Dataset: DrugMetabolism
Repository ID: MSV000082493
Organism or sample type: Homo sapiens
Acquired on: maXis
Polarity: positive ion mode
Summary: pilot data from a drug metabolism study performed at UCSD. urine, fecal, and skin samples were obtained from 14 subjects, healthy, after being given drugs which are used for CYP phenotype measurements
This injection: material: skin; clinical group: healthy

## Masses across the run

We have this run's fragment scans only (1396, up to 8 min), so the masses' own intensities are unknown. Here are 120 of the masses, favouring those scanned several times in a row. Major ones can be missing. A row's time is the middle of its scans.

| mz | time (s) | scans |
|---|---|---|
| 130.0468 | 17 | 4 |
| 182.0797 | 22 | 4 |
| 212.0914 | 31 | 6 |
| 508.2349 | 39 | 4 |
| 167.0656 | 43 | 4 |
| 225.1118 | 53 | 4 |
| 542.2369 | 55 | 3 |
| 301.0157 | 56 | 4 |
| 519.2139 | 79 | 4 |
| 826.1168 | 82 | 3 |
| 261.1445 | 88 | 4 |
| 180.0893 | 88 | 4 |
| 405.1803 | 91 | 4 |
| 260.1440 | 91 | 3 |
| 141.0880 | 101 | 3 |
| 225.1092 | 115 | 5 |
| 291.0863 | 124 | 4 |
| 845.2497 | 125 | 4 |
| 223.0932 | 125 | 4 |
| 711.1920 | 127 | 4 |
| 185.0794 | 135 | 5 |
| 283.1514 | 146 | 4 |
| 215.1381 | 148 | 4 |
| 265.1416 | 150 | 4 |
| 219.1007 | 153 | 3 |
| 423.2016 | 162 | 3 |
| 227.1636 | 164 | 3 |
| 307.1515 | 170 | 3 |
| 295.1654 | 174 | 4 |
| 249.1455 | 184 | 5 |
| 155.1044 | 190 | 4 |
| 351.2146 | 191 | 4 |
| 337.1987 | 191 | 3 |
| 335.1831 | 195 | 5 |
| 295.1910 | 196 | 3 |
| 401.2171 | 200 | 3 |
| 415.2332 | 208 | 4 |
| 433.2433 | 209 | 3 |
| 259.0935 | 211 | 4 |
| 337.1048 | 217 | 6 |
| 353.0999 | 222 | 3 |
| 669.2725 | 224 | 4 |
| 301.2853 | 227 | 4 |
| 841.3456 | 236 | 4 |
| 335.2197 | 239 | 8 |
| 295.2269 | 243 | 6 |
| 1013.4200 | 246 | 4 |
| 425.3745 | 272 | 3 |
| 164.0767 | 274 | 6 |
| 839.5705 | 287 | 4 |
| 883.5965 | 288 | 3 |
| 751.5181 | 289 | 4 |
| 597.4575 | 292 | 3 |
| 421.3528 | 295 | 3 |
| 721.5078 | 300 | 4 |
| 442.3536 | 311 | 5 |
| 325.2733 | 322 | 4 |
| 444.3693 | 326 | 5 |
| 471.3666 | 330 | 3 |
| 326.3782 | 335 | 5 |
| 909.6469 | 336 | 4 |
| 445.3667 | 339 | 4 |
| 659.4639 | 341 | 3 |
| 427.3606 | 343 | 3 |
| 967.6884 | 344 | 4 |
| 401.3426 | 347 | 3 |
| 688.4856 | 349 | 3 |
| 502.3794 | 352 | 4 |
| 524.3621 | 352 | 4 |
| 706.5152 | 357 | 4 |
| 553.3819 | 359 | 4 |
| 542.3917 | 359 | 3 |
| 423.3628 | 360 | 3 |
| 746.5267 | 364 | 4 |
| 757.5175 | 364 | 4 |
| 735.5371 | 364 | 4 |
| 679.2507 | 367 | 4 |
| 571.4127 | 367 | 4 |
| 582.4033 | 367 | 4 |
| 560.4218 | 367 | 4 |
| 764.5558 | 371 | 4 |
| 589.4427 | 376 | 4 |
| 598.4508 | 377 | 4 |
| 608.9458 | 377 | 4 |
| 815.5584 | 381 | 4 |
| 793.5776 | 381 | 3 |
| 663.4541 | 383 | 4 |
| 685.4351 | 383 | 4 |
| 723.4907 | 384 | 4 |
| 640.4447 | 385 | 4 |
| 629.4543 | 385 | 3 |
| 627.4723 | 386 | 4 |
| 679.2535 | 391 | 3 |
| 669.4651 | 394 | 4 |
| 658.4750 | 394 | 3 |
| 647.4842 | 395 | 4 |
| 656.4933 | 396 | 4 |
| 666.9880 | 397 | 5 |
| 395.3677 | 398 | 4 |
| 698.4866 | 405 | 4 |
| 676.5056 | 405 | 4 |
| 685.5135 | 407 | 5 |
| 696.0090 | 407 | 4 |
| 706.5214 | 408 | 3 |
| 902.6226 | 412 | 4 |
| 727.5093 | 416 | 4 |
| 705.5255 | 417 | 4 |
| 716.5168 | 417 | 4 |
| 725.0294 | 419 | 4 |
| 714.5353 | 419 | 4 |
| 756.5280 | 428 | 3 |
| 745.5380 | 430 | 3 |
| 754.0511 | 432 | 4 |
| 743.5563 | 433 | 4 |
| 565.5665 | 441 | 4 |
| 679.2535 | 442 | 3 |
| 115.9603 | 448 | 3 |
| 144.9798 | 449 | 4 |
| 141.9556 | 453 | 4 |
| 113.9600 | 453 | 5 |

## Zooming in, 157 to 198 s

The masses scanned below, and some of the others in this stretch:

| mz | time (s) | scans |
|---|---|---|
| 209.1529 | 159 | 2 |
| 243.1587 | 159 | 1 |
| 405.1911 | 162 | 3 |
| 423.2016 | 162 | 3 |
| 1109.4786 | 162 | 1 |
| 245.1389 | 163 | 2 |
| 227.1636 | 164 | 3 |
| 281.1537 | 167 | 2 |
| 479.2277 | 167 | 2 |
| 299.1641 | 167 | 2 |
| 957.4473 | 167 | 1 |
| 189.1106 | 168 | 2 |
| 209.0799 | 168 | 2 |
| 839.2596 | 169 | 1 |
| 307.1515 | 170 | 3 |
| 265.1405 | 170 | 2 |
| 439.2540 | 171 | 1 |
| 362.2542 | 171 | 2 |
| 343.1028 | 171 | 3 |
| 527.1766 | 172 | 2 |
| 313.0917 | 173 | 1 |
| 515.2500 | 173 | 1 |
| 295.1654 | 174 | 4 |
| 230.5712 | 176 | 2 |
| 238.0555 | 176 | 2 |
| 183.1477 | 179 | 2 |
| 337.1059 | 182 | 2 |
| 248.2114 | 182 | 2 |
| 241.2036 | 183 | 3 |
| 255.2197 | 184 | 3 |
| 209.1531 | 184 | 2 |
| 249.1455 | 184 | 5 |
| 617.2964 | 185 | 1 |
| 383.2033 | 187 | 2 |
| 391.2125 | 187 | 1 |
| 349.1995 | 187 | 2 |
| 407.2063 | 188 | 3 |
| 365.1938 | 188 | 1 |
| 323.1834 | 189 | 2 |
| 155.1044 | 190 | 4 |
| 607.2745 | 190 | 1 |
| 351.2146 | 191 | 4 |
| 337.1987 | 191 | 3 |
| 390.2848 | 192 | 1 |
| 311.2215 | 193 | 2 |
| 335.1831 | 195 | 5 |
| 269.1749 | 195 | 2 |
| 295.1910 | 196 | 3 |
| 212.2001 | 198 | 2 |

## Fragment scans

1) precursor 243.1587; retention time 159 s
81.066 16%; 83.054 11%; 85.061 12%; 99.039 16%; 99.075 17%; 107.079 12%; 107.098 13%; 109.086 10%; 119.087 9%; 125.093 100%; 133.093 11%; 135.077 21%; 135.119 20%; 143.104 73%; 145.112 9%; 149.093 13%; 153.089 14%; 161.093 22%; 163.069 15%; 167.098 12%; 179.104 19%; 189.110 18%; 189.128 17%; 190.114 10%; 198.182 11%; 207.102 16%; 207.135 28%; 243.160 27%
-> Composition C13H23O4+; not identified further. A better scan would help confirm this. Some main peaks are unassigned, so the spectrum may be mixed.

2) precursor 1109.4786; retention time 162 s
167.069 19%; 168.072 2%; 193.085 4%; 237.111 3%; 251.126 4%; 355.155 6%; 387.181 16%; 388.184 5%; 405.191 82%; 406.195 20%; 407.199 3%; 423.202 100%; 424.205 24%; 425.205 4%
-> Composition C54H77O24+; not identified further. Class: Lignan glycosides.
Annotated peaks:
- 167.069 C9H11O3+
- 251.126 C14H19O4+
- 423.202 C22H31O8+

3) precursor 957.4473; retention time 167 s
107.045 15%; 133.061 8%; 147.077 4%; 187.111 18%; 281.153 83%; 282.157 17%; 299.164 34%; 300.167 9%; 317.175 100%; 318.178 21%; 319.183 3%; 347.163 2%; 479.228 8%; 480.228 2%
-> Composition C50H69O18+; not identified further.
Annotated peaks:
- 187.111 C13H15O+
- 281.153 C19H21O2+
- 299.164 C19H23O3+
- 317.175 C19H25O4+

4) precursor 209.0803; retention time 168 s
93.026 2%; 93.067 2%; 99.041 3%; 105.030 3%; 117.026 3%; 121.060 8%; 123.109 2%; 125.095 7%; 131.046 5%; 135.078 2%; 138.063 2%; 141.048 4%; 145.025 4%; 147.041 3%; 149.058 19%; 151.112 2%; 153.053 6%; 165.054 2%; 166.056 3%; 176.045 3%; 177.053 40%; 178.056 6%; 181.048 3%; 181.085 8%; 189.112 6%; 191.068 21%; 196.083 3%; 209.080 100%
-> C11H13O4+; most likely C11H12O4 as [M+H]+. No structure assigned.
Annotated peaks:
- 125.095 C8H13O+
- 149.058 C9H9O2+
- 153.053 C8H9O3+
- 165.054 C9H9O3+
- 177.053 C10H9O3+
- 181.048 C9H9O4+
- 181.085 C10H13O3+
- 191.068 C11H11O3+
- 209.080 precursor
Ranked candidates for C11H12O4 [M+H]+:
- 0.33 Sinapaldehyde, COc1cc(C=CC=O)cc(OC)c1O
- 0.04 Methyl ferulate, COC(=O)C=Cc1ccc(O)c(OC)c1
- 0.63 none of these

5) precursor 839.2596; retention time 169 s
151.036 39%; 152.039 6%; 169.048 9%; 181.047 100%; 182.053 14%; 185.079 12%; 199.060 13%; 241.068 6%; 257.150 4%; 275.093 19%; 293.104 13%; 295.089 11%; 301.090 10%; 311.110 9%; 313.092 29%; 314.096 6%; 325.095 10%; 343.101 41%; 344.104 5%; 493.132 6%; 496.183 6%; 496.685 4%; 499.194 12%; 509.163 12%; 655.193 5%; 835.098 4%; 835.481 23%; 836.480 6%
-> C38H47O21+; most likely C38H46O21 as [M+H]+. No structure assigned. Class: Tannins.
Annotated peaks:
- 169.048 C8H9O4+
- 181.047 C9H9O4+
- 185.079 C9H13O4+
- 199.060 C9H11O5+
- 241.068 C11H13O6+
- 275.093 C8H19O10+
- 301.090 C13H17O8+
- 311.110 C15H19O7+
- 313.092 C14H17O8+
- 343.101 C15H19O9+
- 493.132 C23H25O12+
- 499.194 C27H31O9+
- 509.163 C24H29O12+
- 655.193 C33H35O14+

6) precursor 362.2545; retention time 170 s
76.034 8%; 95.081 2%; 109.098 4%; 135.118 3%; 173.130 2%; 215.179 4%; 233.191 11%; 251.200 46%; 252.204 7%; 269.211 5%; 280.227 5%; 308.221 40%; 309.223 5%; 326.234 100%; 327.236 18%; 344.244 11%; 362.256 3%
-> C18H36NO6+; most likely C18H35NO6 as [M+H]+. No structure assigned. Class: Carboxylic acids and derivatives.
Annotated peaks:
- 215.179 C16H23+
- 233.191 C16H25O+
- 251.200 C16H27O2+
- 269.211 C16H29O3+
- 280.227 C17H30NO2+
- 308.221 C18H30NO3+
- 326.234 C18H32NO4+
- 344.244 C18H34NO5+
- 362.256 precursor
Ranked candidates for C18H35NO6 [M+H]+:
- 0.17 O=C(O)CNC(=O)CCCCCCCC(O)C(O)CCCCCCO (in silico)
- 0.83 none of these

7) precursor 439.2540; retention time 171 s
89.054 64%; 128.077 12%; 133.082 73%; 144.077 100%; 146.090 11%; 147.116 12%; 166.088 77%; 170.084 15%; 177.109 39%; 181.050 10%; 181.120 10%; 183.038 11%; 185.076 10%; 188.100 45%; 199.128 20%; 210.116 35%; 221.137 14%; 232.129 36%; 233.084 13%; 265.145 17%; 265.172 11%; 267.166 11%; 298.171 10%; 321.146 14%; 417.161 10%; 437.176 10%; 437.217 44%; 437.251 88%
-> Small ions: 146.090 C5H12N3O2+.

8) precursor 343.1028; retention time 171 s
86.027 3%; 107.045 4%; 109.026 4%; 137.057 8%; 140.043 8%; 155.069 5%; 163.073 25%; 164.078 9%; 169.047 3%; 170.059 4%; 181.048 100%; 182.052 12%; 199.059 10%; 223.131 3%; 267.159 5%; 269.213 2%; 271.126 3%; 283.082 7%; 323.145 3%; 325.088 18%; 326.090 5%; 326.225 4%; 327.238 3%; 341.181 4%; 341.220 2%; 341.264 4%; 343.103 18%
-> Composition C15H19O9+; not identified further.
Annotated peaks:
- 155.069 C8H11O3+
- 163.073 C10H11O2+
- 181.048 C9H9O4+
- 199.059 C9H11O5+
- 283.082 C13H15O7+
- 325.088 C15H17O8+
- 343.103 precursor

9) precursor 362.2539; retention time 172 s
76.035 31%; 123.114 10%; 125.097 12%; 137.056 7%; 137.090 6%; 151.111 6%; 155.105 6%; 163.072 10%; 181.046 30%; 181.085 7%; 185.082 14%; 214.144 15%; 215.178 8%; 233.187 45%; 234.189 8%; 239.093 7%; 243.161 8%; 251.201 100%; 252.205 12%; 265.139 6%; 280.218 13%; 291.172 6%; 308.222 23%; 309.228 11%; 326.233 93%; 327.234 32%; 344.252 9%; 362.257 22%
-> C18H36NO6+; most likely C18H35NO6 as [M+H]+. No structure assigned. Class: Carboxylic acids and derivatives. A better scan would help confirm this.
Annotated peaks:
- 125.097 C8H13O+
- 151.111 C10H15O+
- 155.105 C9H15O2+
- 181.085 C10H13O3+
- 214.144 C11H20NO3+
- 215.178 C16H23+
- 233.187 C16H25O+
- 251.201 C16H27O2+
- 308.222 C18H30NO3+
- 326.233 C18H32NO4+
Ranked candidates for C18H35NO6 [M+H]+:
- 0.15 O=C(O)CNC(=O)CCCCCCCC(O)C(O)CCCCCCO (in silico)
- 0.85 none of these

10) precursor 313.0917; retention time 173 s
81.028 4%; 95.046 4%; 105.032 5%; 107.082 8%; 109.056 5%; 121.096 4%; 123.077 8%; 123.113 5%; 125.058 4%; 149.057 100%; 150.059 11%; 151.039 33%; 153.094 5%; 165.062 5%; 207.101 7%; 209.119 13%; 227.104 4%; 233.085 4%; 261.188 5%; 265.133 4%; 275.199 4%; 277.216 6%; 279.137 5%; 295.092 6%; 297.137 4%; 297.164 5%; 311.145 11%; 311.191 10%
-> Best ion formula, uncertain: C14H17O8+. The call may need more than this one scan. Some main peaks are unassigned, so the spectrum may be mixed.

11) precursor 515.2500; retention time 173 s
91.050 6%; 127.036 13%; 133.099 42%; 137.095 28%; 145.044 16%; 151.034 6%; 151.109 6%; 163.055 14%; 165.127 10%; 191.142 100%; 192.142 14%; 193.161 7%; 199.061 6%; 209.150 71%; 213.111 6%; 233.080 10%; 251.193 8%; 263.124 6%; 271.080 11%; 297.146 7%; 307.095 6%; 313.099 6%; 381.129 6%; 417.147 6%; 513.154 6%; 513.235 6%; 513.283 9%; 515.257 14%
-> C25H39O11+; most likely C25H38O11 as [M+H]+. No structure assigned. Class: Fatty Acyls.
Annotated peaks:
- 137.095 C9H13O+
- 163.055 C13H7+
- 165.127 C11H17O+
- 191.142 C13H19O+
- 199.061 C9H11O5+
- 213.111 C11H17O4+
- 233.080 C13H13O4+
- 271.080 C12H15O7+

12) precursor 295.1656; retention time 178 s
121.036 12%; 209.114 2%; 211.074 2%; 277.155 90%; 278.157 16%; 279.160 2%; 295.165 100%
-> C15H23N2O4+ fits the precursor's mass; [M+H]+ of C15H22N2O4. Structure not assigned.
Annotated peaks:
- 277.155 C15H21N2O3+
- 295.165 precursor

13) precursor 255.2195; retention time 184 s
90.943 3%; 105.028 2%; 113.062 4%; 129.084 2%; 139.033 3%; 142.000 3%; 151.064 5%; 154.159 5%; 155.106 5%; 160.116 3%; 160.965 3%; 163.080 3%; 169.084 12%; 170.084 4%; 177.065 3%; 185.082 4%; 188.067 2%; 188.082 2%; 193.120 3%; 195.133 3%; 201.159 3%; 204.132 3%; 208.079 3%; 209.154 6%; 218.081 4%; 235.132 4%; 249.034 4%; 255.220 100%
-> Small ions: 154.159 C10H20N+.

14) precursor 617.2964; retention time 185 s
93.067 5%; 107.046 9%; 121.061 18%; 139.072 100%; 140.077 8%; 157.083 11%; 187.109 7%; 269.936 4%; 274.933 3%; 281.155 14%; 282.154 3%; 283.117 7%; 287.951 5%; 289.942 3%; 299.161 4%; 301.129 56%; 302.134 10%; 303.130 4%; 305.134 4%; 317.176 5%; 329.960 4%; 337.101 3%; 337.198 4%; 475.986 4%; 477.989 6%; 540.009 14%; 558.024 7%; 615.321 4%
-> Best ion formula, uncertain: C33H45O11+. A better scan would help confirm this. Some main peaks are unassigned, so the spectrum may be mixed.

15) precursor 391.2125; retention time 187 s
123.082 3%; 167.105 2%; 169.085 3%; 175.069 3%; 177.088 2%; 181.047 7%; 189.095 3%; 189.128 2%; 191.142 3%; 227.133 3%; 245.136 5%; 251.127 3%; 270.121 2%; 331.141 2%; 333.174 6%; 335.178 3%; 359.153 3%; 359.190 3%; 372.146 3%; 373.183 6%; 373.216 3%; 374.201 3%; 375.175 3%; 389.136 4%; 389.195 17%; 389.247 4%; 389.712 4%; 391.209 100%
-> Best ion formula, uncertain: C20H32NaO6+. A better scan would help confirm this.

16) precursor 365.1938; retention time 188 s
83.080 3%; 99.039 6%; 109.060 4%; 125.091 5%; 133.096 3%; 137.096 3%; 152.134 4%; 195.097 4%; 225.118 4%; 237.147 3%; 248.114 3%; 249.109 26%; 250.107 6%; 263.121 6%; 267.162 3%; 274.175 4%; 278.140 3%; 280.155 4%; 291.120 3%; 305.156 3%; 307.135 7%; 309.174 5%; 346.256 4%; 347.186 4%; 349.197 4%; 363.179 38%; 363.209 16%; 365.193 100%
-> Best ion formula, uncertain: C20H29O6+. A better scan would help confirm this.

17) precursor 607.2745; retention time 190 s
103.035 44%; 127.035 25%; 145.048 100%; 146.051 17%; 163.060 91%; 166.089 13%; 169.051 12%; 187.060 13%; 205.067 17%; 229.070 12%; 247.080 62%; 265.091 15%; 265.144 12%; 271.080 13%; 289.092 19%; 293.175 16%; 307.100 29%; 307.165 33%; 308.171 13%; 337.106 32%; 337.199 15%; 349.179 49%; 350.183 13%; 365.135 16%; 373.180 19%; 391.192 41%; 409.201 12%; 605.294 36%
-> C31H43O12+; most likely C31H42O12 as [M+H]+. No structure assigned.
Annotated peaks:
- 145.048 C6H9O4+
- 163.060 C6H11O5+
- 187.060 C8H11O5+
- 229.070 C10H13O6+
- 247.080 C10H15O7+
- 265.091 C10H17O8+
- 265.144 C15H21O4+
- 271.080 C12H15O7+
- 289.092 C12H17O8+
- 293.175 C17H25O4+
- 307.100 C12H19O9+
- 307.165 C21H23O2+
- 337.199 C19H29O5+
- 349.179 C23H25O3+
- 373.180 C18H29O8+
- 391.192 C18H31O9+

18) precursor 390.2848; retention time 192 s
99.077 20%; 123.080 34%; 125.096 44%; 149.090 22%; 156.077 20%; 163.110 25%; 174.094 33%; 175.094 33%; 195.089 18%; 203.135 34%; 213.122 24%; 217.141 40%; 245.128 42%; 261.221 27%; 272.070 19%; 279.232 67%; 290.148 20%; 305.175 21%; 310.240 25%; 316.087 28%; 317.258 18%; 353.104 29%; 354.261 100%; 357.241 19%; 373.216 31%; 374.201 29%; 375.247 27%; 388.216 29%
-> Mass differences fit 2 H2O to 354.261. Formula candidates: C20H40NO6+ 0.35.

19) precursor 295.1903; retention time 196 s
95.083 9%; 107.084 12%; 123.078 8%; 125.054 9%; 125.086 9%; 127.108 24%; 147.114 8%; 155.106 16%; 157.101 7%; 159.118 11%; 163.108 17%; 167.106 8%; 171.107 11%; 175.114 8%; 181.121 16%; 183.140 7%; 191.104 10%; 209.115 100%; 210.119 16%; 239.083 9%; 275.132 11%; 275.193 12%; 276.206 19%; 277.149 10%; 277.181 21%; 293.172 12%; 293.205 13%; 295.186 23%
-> Composition C17H27O4+; not identified further.
Annotated peaks:
- 107.084 C8H11+
- 155.106 C9H15O2+
- 157.101 C12H13+
- 167.106 C10H15O2+
- 181.121 C11H17O2+
- 191.104 C12H15O2+
- 209.115 C12H17O3+
- 277.181 C17H25O3+
- 295.186 precursor

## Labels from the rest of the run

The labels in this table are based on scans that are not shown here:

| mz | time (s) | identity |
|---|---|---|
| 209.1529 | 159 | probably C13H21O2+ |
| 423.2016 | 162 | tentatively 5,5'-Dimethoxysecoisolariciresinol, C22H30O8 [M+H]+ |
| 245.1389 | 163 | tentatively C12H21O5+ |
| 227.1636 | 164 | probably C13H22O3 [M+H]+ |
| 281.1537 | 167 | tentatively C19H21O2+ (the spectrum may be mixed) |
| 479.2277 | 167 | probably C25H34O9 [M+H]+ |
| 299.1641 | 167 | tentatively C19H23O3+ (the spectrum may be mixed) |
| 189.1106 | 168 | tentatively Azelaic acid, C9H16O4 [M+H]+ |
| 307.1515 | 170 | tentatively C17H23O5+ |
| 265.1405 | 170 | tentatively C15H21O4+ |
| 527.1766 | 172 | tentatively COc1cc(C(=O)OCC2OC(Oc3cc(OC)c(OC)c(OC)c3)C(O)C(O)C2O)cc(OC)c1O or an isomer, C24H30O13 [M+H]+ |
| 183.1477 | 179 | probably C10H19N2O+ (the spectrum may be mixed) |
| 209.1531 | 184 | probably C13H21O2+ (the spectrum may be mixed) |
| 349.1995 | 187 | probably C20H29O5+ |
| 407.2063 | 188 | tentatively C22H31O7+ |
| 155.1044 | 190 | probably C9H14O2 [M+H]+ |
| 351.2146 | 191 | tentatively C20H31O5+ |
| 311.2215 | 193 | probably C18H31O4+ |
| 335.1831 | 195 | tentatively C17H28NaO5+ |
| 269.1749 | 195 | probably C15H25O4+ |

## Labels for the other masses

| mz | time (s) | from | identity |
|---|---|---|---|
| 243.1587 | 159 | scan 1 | probably C13H23O4+ (the spectrum may be mixed) |
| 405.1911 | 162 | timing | probably [M+H-H2O]+ of the molecule that gives 423.2016 (tentatively 5,5'-Dimethoxysecoisolariciresinol) |
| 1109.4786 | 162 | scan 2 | C54H77O24+ |
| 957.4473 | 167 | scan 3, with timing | probably [2M+H]+ of the molecule that gives 479.2277 (C25H34O9) |
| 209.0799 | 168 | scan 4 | probably C11H12O4 [M+H]+ |
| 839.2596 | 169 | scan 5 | probably C38H46O21 [M+H]+ |
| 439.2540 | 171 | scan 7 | unlabelled |
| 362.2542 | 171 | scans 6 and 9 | probably C18H35NO6 [M+H]+ |
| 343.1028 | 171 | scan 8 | C15H19O9+ |
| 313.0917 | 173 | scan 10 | tentatively C14H17O8+ (the spectrum may be mixed) |
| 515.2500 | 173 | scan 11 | probably C25H38O11 [M+H]+ |
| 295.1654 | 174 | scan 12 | probably C15H22N2O4 [M+H]+ |
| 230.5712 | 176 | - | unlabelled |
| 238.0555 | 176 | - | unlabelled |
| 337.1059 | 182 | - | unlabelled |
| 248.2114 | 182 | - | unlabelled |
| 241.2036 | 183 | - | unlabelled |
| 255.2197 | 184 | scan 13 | unlabelled |
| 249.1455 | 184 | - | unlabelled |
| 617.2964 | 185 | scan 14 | tentatively C33H45O11+ (the spectrum may be mixed) |
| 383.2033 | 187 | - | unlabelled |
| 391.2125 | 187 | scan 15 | tentatively C20H32NaO6+ |
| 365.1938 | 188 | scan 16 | tentatively C20H29O6+ |
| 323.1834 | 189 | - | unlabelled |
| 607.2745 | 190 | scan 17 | probably C31H42O12 [M+H]+ |
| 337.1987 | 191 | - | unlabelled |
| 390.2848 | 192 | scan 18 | unlabelled |
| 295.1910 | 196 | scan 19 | C17H27O4+ |
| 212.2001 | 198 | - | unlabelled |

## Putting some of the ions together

- At 162 s, 2 masses probably come from one molecule, tentatively 5,5'-Dimethoxysecoisolariciresinol (C22H30O8): 423.2016 [M+H]+ and 405.1911 [M+H-H2O]+.
- At 167 s, 2 masses probably come from one molecule, C25H34O9: 479.2277 [M+H]+ and 957.4473 [2M+H]+.